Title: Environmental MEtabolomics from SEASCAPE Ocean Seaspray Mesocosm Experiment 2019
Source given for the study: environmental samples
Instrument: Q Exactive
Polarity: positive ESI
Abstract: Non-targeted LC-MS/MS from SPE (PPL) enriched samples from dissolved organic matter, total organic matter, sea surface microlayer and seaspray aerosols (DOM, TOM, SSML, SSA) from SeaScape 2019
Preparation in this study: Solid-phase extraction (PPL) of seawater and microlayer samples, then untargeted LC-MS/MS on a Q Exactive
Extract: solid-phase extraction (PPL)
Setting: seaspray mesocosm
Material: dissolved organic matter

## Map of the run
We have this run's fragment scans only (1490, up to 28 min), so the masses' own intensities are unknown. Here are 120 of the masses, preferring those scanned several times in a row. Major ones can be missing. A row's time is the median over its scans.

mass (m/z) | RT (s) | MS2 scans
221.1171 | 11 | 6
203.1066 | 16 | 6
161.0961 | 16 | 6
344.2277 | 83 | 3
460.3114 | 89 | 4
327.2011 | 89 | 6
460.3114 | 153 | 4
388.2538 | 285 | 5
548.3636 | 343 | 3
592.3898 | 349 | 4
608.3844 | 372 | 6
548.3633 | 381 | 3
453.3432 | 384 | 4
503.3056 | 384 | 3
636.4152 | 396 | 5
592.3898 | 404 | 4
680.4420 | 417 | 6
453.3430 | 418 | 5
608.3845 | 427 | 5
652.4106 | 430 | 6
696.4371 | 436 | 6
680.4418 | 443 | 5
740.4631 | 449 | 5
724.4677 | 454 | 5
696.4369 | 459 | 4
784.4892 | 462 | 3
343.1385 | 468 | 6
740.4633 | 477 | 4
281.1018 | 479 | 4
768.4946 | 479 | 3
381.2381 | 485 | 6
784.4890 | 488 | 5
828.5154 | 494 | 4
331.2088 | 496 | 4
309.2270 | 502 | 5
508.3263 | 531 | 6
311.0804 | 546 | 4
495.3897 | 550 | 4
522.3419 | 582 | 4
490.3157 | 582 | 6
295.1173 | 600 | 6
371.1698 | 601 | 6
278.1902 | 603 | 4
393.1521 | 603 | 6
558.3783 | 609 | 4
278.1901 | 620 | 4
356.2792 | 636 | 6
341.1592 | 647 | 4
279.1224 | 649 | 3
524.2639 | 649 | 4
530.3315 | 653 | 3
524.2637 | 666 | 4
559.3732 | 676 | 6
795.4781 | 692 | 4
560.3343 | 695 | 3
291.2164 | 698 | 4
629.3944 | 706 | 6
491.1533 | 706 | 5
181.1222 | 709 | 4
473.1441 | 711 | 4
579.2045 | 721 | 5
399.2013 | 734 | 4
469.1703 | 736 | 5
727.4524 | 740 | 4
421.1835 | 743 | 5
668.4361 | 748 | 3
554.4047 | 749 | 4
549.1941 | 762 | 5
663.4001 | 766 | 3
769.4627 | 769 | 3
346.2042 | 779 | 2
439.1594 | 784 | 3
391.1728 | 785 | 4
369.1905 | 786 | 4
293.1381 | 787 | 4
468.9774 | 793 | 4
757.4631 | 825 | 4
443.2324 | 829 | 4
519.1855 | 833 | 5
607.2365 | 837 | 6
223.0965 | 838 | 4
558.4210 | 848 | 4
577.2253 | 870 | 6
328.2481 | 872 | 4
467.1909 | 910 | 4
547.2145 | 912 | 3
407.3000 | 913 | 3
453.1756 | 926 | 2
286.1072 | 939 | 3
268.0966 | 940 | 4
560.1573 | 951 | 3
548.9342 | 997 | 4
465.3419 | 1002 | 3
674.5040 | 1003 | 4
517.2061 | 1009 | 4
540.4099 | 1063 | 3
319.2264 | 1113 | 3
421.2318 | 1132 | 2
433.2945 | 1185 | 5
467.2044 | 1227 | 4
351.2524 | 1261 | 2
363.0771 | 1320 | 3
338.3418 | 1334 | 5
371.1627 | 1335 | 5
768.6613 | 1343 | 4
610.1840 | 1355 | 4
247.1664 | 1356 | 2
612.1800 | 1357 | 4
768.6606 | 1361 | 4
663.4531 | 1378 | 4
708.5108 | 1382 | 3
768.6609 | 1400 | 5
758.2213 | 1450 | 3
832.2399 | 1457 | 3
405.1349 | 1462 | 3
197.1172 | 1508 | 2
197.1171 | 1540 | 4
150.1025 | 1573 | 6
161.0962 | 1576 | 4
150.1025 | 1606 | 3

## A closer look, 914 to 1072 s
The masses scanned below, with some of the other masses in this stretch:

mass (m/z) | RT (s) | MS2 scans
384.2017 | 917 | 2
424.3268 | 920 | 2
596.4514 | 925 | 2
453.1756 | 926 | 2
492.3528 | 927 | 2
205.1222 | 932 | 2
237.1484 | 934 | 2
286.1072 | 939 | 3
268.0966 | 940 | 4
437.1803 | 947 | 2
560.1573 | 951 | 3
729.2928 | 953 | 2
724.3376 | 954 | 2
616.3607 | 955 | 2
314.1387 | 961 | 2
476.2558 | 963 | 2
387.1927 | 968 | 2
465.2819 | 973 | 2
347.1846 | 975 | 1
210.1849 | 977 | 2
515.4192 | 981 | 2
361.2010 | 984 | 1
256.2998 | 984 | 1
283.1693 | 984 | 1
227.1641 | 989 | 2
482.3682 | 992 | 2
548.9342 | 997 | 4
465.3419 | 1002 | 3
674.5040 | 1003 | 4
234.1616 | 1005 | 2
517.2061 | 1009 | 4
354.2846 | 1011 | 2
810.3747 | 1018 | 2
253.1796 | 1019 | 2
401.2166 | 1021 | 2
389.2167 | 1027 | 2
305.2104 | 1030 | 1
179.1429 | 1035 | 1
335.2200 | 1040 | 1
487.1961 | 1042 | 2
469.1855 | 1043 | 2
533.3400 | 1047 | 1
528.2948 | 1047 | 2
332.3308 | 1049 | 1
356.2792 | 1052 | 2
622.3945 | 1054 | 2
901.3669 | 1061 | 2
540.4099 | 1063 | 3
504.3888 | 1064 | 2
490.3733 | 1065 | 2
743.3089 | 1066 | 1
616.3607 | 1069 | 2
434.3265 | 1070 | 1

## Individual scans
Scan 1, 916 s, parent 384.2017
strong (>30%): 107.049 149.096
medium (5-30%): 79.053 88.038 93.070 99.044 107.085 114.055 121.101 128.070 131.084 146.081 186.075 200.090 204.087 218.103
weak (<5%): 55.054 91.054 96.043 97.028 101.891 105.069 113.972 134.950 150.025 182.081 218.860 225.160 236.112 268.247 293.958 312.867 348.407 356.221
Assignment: Composition C19H30NO7+; not identified further.
Peak assignments: 236.112 C9H18NO6+ (loss of C10H12O) | 218.103 C9H16NO5+ (loss of C10H14O2) | 204.087 C8H14NO5+ (loss of C11H16O2) | 182.081 C9H12NO3+ | 149.096 C10H13O+ | 146.081 C6H12NO3+ | 128.070 C6H10NO2+ | 121.101 C9H13+ | 114.055 C5H8NO2+ | 107.085 C8H11+ | 107.049 C7H7O+ | 105.069 C8H9+ | 99.044 C5H7O2+ | 93.070 C7H9+ | 88.038 C3H6NO2+ | 79.053 C6H7+

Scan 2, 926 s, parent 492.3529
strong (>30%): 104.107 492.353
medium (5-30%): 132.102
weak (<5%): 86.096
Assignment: Ion formula probably C25H50NO8+.
Peak assignments: 492.353 precursor | 132.102 C6H14NO2+ | 104.107 C5H14NO+

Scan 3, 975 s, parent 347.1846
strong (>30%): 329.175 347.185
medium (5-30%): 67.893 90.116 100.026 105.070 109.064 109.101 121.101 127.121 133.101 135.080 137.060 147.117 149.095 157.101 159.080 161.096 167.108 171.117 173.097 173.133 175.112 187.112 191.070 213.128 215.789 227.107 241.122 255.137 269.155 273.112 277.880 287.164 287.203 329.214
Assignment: Composition C20H27O5+; not identified further.
Peak assignments: 347.185 precursor | 329.175 C20H25O4+ (loss of H2O) | 287.164 C18H23O3+ (loss of C2H4O2) | 273.112 C16H17O4+ (loss of C4H10O) | 255.137 C17H19O2+ (loss of C3H8O3) | 241.122 C16H17O2+ (loss of C4H10O3) | 227.107 C15H15O2+ (loss of C5H12O3) | 213.128 C15H17O+ (loss of C5H10O4) | 191.070 C11H11O3+ (loss of C9H16O2) | 187.112 C13H15O+ (loss of C7H12O4) | 175.112 C12H15O+ (loss of C8H12O4) | 173.133 C13H17+ (loss of C7H10O5) | 173.097 C12H13O+ (loss of C8H14O4) | 171.117 C13H15+ (loss of C7H12O5) | 161.096 C11H13O+ (loss of C9H14O4) | 159.080 C11H11O+ (loss of C9H16O4) | 157.101 C12H13+ (loss of C8H14O5) | 149.095 C10H13O+ (loss of C10H14O4) | 147.117 C11H15+ | 137.060 C8H9O2+ | 135.080 C9H11O+ | 133.101 C10H13+ | 121.101 C9H13+ | 109.101 C8H13+ | 109.064 C7H9O+ | 105.070 C8H9+

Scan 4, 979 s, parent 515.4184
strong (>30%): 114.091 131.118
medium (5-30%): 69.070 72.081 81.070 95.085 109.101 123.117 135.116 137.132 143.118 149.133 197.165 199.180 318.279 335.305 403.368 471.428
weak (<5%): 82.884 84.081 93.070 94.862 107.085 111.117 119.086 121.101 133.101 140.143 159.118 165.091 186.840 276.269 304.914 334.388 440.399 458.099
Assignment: Likely formula C32H54N2O3 ([M+H]+, ion C32H55N2O3+). Class: Prenol lipids.
Peak assignments: 403.368 C26H47N2O+ (loss of C6H8O2) | 335.305 C21H39N2O+ (loss of C11H16O2) | 318.279 C21H36NO+ (loss of C11H19NO2) | 199.180 C11H23N2O+ | 197.165 C11H21N2O+ | 149.133 C11H17+ | 143.118 C7H15N2O+ | 137.132 C10H17+ | 135.116 C10H15+ | 131.118 C6H15N2O+ | 123.117 C9H15+ | 114.091 C6H12NO+ | 109.101 C8H13+ | 95.085 C7H11+ | 93.070 C7H9+ | 81.070 C6H9+ | 72.081 C4H10N+ | 69.070 C5H9+

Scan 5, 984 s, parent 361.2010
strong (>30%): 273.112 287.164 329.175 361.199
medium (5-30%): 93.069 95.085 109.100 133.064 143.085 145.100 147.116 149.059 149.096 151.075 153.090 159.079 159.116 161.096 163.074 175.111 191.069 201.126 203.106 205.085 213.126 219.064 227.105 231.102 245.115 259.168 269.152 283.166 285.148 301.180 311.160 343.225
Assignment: Likely formula C21H28O5 ([M+H]+, ion C21H29O5+).
Peak assignments: 361.199 precursor | 329.175 C20H25O4+ (loss of CH4O) | 301.180 C19H25O3+ (loss of C2H4O2) | 287.164 C18H23O3+ (loss of C3H6O2) | 285.148 C18H21O3+ (loss of C3H8O2) | 273.112 C16H17O4+ (loss of C5H12O) | 231.102 C14H15O3+ (loss of C7H14O2) | 219.064 C12H11O4+ (loss of C9H18O) | 203.106 C13H15O2+ (loss of C8H14O3) | 175.111 C12H15O+ (loss of C9H14O4) | 163.074 C10H11O2+ (loss of C11H18O3) | 161.096 C11H13O+ | 159.116 C12H15+ | 159.079 C11H11O+ | 153.090 C9H13O2+ | 151.075 C9H11O2+ | 149.096 C10H13O+ | 149.059 C9H9O2+ | 147.116 C11H15+ | 145.100 C11H13+ | 143.085 C11H11+ | 133.064 C9H9O+ | 109.100 C8H13+ | 95.085 C7H11+ | 93.069 C7H9+

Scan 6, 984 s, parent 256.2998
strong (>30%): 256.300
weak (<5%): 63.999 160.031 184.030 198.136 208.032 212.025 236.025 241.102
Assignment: Ion formula probably C17H38N+.

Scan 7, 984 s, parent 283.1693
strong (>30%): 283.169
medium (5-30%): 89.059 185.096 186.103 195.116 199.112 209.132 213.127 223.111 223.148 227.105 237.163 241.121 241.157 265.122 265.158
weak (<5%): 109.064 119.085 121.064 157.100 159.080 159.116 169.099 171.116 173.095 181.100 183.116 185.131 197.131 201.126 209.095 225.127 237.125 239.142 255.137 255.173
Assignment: Composition C19H23O2+; not identified further.
Possible structures for C19H22O2 [M+H]+ (probability): 35% Miltirone, CC(C)C1=Cc2ccc3c(c2C(=O)C1=O)CCCC3(C)C | 65% other
Peak assignments: 283.169 precursor | 265.158 C19H21O+ (loss of H2O) | 255.137 C17H19O2+ (loss of C2H4) | 239.142 C17H19O+ (loss of C2H4O) | 237.163 C18H21+ (loss of CH2O2) | 225.127 C16H17O+ (loss of C3H6O) | 223.148 C17H19+ (loss of C2H4O2) | 223.111 C16H15O+ (loss of C3H8O) | 213.127 C15H17O+ (loss of C4H6O) | 209.132 C16H17+ (loss of C3H6O2) | 199.112 C14H15O+ (loss of C5H8O) | 195.116 C15H15+ (loss of C4H8O2) | 186.103 C13H14O+• | 185.096 C13H13O+ (loss of C6H10O) | 183.116 C14H15+ (loss of C5H8O2) | 181.100 C14H13+ (loss of C5H10O2) | 173.095 C12H13O+ (loss of C7H10O) | 171.116 C13H15+ (loss of C6H8O2) | 159.116 C12H15+ (loss of C7H8O2) | 159.080 C11H11O+ (loss of C8H12O) | 157.100 C12H13+ (loss of C7H10O2) | 119.085 C9H11+ (loss of C10H12O2) | 109.064 C7H9O+ (loss of C12H14O)

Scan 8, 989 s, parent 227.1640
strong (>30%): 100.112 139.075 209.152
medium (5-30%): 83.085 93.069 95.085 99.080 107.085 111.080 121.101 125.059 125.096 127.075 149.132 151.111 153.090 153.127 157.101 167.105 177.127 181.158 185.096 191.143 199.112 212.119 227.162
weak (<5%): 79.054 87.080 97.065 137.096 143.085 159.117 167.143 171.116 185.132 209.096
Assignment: Likely formula C13H22O3 ([M+H]+, ion C13H23O3+).

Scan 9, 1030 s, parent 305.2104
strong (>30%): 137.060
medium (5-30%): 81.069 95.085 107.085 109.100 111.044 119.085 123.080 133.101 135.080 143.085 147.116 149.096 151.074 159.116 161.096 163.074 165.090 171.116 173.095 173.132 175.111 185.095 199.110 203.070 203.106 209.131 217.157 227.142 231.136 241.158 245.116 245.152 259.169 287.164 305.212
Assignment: Likely formula C19H28O3 ([M+H]+, ion C19H29O3+).
Possible structures for C19H28O3 [M+H]+ (probability): 17% 1-(4-hydroxy-3-methoxyphenyl)dodec-7-en-3-one, CCCCC=CCCCC(=O)CCc1ccc(O)c(OC)c1 | 4% 1-(4-hydroxy-3-methoxyphenyl)-10-methylundec-8-en-3-one, COc1cc(CCC(=O)CCCCC=CC(C)C)ccc1O | 79% other
Peak assignments: 305.212 precursor | 259.169 C17H23O2+ (loss of C2H6O) | 241.158 C17H21O+ | 203.106 C13H15O2+ (loss of C6H14O) | 175.111 C12H15O+ (loss of C7H14O2) | 173.132 C13H17+ (loss of C6H12O3) | 171.116 C13H15+ (loss of C6H14O3) | 163.074 C10H11O2+ (loss of C9H18O) | 161.096 C11H13O+ (loss of C8H16O2) | 151.074 C9H11O2+ (loss of C10H18O) | 149.096 C10H13O+ (loss of C9H16O2) | 143.085 C11H11+ (loss of C8H18O3) | 137.060 C8H9O2+ (loss of C11H20O) | 135.080 C9H11O+ (loss of C10H18O2) | 133.101 C10H13+ (loss of C9H16O3) | 123.080 C8H11O+ (loss of C11H18O2) | 119.085 C9H11+ (loss of C10H18O3) | 111.044 C6H7O2+ (loss of C13H22O) | 109.100 C8H13+ (loss of C11H16O3) | 107.085 C8H11+ (loss of C11H18O3) | 95.085 C7H11+ | 81.069 C6H9+

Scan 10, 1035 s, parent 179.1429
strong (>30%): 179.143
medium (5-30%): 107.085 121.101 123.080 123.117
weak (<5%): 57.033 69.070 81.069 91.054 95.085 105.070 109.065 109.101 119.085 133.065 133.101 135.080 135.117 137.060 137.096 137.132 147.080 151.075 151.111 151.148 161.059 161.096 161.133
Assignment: Likely formula C12H18O ([M+H]+, ion C12H19O+).
Peak assignments: 179.143 precursor | 161.133 C12H17+ (loss of H2O) | 151.148 C11H19+ (loss of CO) | 151.111 C10H15O+ (loss of C2H4) | 137.132 C10H17+ (loss of C2H2O) | 137.096 C9H13O+ (loss of C3H6) | 135.117 C10H15+ (loss of C2H4O) | 135.080 C9H11O+ (loss of C3H8) | 133.101 C10H13+ (loss of C2H6O) | 123.117 C9H15+ (loss of C3H4O) | 123.080 C8H11O+ (loss of C4H8) | 121.101 C9H13+ (loss of C3H6O) | 119.085 C9H11+ (loss of C3H8O) | 109.101 C8H13+ (loss of C4H6O) | 109.065 C7H9O+ (loss of C5H10) | 107.085 C8H11+ (loss of C4H8O) | 105.070 C8H9+ (loss of C4H10O) | 95.085 C7H11+ (loss of C5H8O) | 91.054 C7H7+ (loss of C5H12O) | 81.069 C6H9+ (loss of C6H10O) | 69.070 C5H9+ (loss of C7H10O) | 57.033 C3H5O+ (loss of C9H14)

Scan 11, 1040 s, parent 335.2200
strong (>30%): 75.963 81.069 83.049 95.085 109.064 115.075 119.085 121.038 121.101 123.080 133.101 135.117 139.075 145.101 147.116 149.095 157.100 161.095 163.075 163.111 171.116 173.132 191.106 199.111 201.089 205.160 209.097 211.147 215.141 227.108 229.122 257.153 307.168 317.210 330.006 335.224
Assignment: Ion formula probably C20H31O4+. The call may need more than this one scan.
Peak assignments: 335.224 precursor | 317.210 C20H29O3+ (loss of H2O) | 257.153 C17H21O2+ | 191.106 C12H15O2+ (loss of C8H16O2) | 173.132 C13H17+ (loss of C7H14O4) | 171.116 C13H15+ (loss of C7H16O4) | 163.111 C11H15O+ (loss of C9H16O3) | 163.075 C10H11O2+ (loss of C10H20O2) | 161.095 C11H13O+ (loss of C9H18O3) | 157.100 C12H13+ (loss of C8H18O4) | 149.095 C10H13O+ (loss of C10H18O3) | 147.116 C11H15+ (loss of C9H16O4) | 145.101 C11H13+ (loss of C9H18O4) | 139.075 C8H11O2+ (loss of C12H20O2) | 135.117 C10H15+ | 133.101 C10H13+ | 123.080 C8H11O+ | 121.101 C9H13+ | 119.085 C9H11+ | 115.075 C6H11O2+ | 109.064 C7H9O+ | 95.085 C7H11+ | 83.049 C5H7O+ | 81.069 C6H9+

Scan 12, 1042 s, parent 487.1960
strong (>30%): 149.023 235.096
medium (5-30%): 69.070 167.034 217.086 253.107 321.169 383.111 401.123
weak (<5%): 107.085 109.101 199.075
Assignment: Composition C26H31O9+; not identified further.
Peak assignments: 401.123 C21H21O8+ (loss of C5H10O) | 383.111 C21H19O7+ (loss of C5H12O2) | 321.169 C18H25O5+ (loss of C8H6O4) | 253.107 C13H17O5+ | 235.096 C13H15O4+ | 217.086 C13H13O3+ | 167.034 C8H7O4+ | 149.023 C8H5O3+ | 69.070 C5H9+

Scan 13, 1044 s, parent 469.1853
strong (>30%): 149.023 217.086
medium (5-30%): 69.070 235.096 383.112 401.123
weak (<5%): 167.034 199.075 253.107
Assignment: Ion formula probably C26H29O8+.
Peak assignments: 401.123 C21H21O8+ (loss of C5H8) | 383.112 C21H19O7+ (loss of C5H10O) | 235.096 C13H15O4+ | 217.086 C13H13O3+ | 149.023 C8H5O3+ | 69.070 C5H9+

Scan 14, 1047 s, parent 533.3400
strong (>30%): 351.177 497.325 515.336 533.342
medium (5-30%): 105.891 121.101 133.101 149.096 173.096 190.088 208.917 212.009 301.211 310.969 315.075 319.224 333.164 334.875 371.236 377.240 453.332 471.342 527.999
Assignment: By mass alone: 149.096 C10H13O+, 133.101 C10H13+, 121.101 C9H13+. No confident formula. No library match.

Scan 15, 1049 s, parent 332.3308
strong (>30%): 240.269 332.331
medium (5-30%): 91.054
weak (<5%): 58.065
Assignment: Composition C23H42N+; not identified further.
Peak assignments: 332.331 precursor | 240.269 C16H34N+ (loss of C7H8) | 91.054 C7H7+ | 58.065 C3H8N+

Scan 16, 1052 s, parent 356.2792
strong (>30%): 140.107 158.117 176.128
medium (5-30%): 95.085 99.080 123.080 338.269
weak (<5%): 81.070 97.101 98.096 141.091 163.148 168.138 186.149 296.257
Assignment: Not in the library, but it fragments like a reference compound (CC(C)CC1NC(=O)CCCCCCCC(C)OC(=O)CC1O) offset by +28.0313 = +C2H4. So [M+H]+ of C20H37NO4. The formula is firmer than the structure.
Peak assignments: 338.269 C20H36NO3+ (loss of H2O) | 186.149 C10H20NO2+ (loss of C10H18O2) | 176.128 C8H18NO3+ (loss of C12H20O) | 168.138 C10H18NO+ (loss of C10H20O3) | 163.148 C12H19+ (loss of C8H19NO4) | 158.117 C8H16NO2+ (loss of C12H22O2) | 140.107 C8H14NO+ | 123.080 C8H11O+

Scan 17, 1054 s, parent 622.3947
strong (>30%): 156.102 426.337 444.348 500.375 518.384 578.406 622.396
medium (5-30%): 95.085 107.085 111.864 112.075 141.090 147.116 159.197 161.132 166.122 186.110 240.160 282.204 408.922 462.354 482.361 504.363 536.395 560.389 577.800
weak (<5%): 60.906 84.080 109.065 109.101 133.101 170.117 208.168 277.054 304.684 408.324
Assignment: Composition C34H56NO9+; not identified further.
Peak assignments: 622.396 precursor | 578.406 C33H56NO7+ (loss of CO2) | 536.395 C31H54NO6+ (loss of C3H2O3) | 518.384 C31H52NO5+ (loss of C3H4O4) | 444.348 C28H46NO3+ (loss of C6H10O6) | 426.337 C28H44NO2+ (loss of C6H12O7) | 240.160 C13H22NO3+ | 170.117 C9H16NO2+ | 166.122 C10H16NO+ | 161.132 C12H17+ | 156.102 C8H14NO2+ | 147.116 C11H15+ | 141.090 C8H13O2+ | 133.101 C10H13+ | 112.075 C6H10NO+ | 109.101 C8H13+ | 109.065 C7H9O+ | 107.085 C8H11+ | 95.085 C7H11+ | 84.080 C5H10N+

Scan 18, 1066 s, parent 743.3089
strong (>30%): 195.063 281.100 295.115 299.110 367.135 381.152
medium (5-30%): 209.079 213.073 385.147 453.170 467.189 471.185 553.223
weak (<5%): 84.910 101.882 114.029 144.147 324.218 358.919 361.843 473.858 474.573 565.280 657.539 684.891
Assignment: Likely formula C33H52O17 ([M+Na]+, ion C33H52NaO17+). Class: Carboxylic acids and derivatives.
Possible structures for C33H52O17 [M+Na]+ (probability): 16% COC(=O)CC(C)OC(=O)CC(C)OC(=O)CC(C)OC(=O)CC(C)OC(=O)CC(C)OC(=O)CC(C)OC(=O)CC(C)OC(=O)CC(C)O (in silico) | 84% other
Peak assignments: 467.189 C21H32NaO10+ | 385.147 C16H26NaO9+ | 381.152 C17H26NaO8+ | 367.135 C16H24NaO8+ | 299.110 C12H20NaO7+ | 295.115 C13H20NaO6+ | 281.100 C12H18NaO6+ | 213.073 C8H14NaO5+ | 209.079 C9H14NaO4+ | 195.063 C8H12NaO4+

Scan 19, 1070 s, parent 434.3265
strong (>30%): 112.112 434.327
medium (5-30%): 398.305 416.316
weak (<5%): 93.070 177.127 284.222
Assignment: Composition C26H44NO4+; not identified further. Class: Steroids and steroid derivatives.
Peak assignments: 434.327 precursor | 416.316 C26H42NO3+ (loss of H2O) | 398.305 C26H40NO2+ (loss of 2 H2O) | 112.112 C7H14N+

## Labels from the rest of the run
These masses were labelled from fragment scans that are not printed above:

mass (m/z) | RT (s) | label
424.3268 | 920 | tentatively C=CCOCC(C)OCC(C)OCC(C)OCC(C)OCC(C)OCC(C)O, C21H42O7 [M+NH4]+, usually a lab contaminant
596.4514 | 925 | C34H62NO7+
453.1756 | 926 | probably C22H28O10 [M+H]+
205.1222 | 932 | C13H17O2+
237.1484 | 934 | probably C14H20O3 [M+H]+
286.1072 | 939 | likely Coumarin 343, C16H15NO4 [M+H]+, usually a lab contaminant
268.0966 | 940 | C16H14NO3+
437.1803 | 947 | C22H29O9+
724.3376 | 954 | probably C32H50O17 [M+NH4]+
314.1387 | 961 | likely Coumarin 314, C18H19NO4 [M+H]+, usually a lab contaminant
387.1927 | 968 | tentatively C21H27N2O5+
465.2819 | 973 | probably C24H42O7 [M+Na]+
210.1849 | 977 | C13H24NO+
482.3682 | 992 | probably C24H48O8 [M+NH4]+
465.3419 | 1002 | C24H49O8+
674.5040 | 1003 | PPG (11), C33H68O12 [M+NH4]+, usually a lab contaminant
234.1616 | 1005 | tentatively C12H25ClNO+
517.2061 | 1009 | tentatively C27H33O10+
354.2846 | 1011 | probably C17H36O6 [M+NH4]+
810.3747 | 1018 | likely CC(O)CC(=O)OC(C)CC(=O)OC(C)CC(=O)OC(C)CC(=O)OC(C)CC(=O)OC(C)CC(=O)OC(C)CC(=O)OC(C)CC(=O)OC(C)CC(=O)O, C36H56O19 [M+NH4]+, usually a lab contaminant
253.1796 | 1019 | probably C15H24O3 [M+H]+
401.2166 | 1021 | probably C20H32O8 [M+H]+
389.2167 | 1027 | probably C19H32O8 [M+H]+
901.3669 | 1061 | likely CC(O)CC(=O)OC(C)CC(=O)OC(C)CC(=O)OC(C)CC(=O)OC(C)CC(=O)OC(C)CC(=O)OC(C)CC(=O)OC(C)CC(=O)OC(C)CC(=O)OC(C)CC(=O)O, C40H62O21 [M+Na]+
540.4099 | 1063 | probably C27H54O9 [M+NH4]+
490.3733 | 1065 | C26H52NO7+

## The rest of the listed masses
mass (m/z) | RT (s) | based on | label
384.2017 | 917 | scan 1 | C19H30NO7+
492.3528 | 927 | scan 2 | tentatively C25H50NO8+
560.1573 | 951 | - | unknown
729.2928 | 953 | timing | probably [M+Na]+ of the molecule that gives 724.3376 (C32H50O17)
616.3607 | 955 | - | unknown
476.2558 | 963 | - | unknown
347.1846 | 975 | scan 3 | C20H27O5+
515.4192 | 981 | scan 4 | probably C32H54N2O3 [M+H]+
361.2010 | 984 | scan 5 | probably C21H28O5 [M+H]+
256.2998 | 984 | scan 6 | tentatively C17H38N+
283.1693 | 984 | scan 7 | C19H23O2+
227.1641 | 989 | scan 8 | probably C13H22O3 [M+H]+
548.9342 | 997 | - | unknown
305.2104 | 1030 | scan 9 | probably C19H28O3 [M+H]+
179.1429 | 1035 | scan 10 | probably C12H18O [M+H]+
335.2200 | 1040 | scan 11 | tentatively C20H31O4+
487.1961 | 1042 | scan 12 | C26H31O9+
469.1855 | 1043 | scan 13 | tentatively C26H29O8+
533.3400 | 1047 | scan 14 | unknown
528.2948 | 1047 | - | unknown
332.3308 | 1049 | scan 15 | C23H42N+
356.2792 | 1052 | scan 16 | probably C20H37NO4 [M+H]+
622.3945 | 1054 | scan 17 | C34H56NO9+
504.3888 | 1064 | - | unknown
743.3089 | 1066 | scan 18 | probably C33H52O17 [M+Na]+
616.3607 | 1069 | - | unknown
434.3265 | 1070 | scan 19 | C26H44NO4+

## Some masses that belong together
- At 954 s, 2 masses probably come from one molecule, C32H50O17: 724.3376 [M+NH4]+ and 729.2928 [M+Na]+.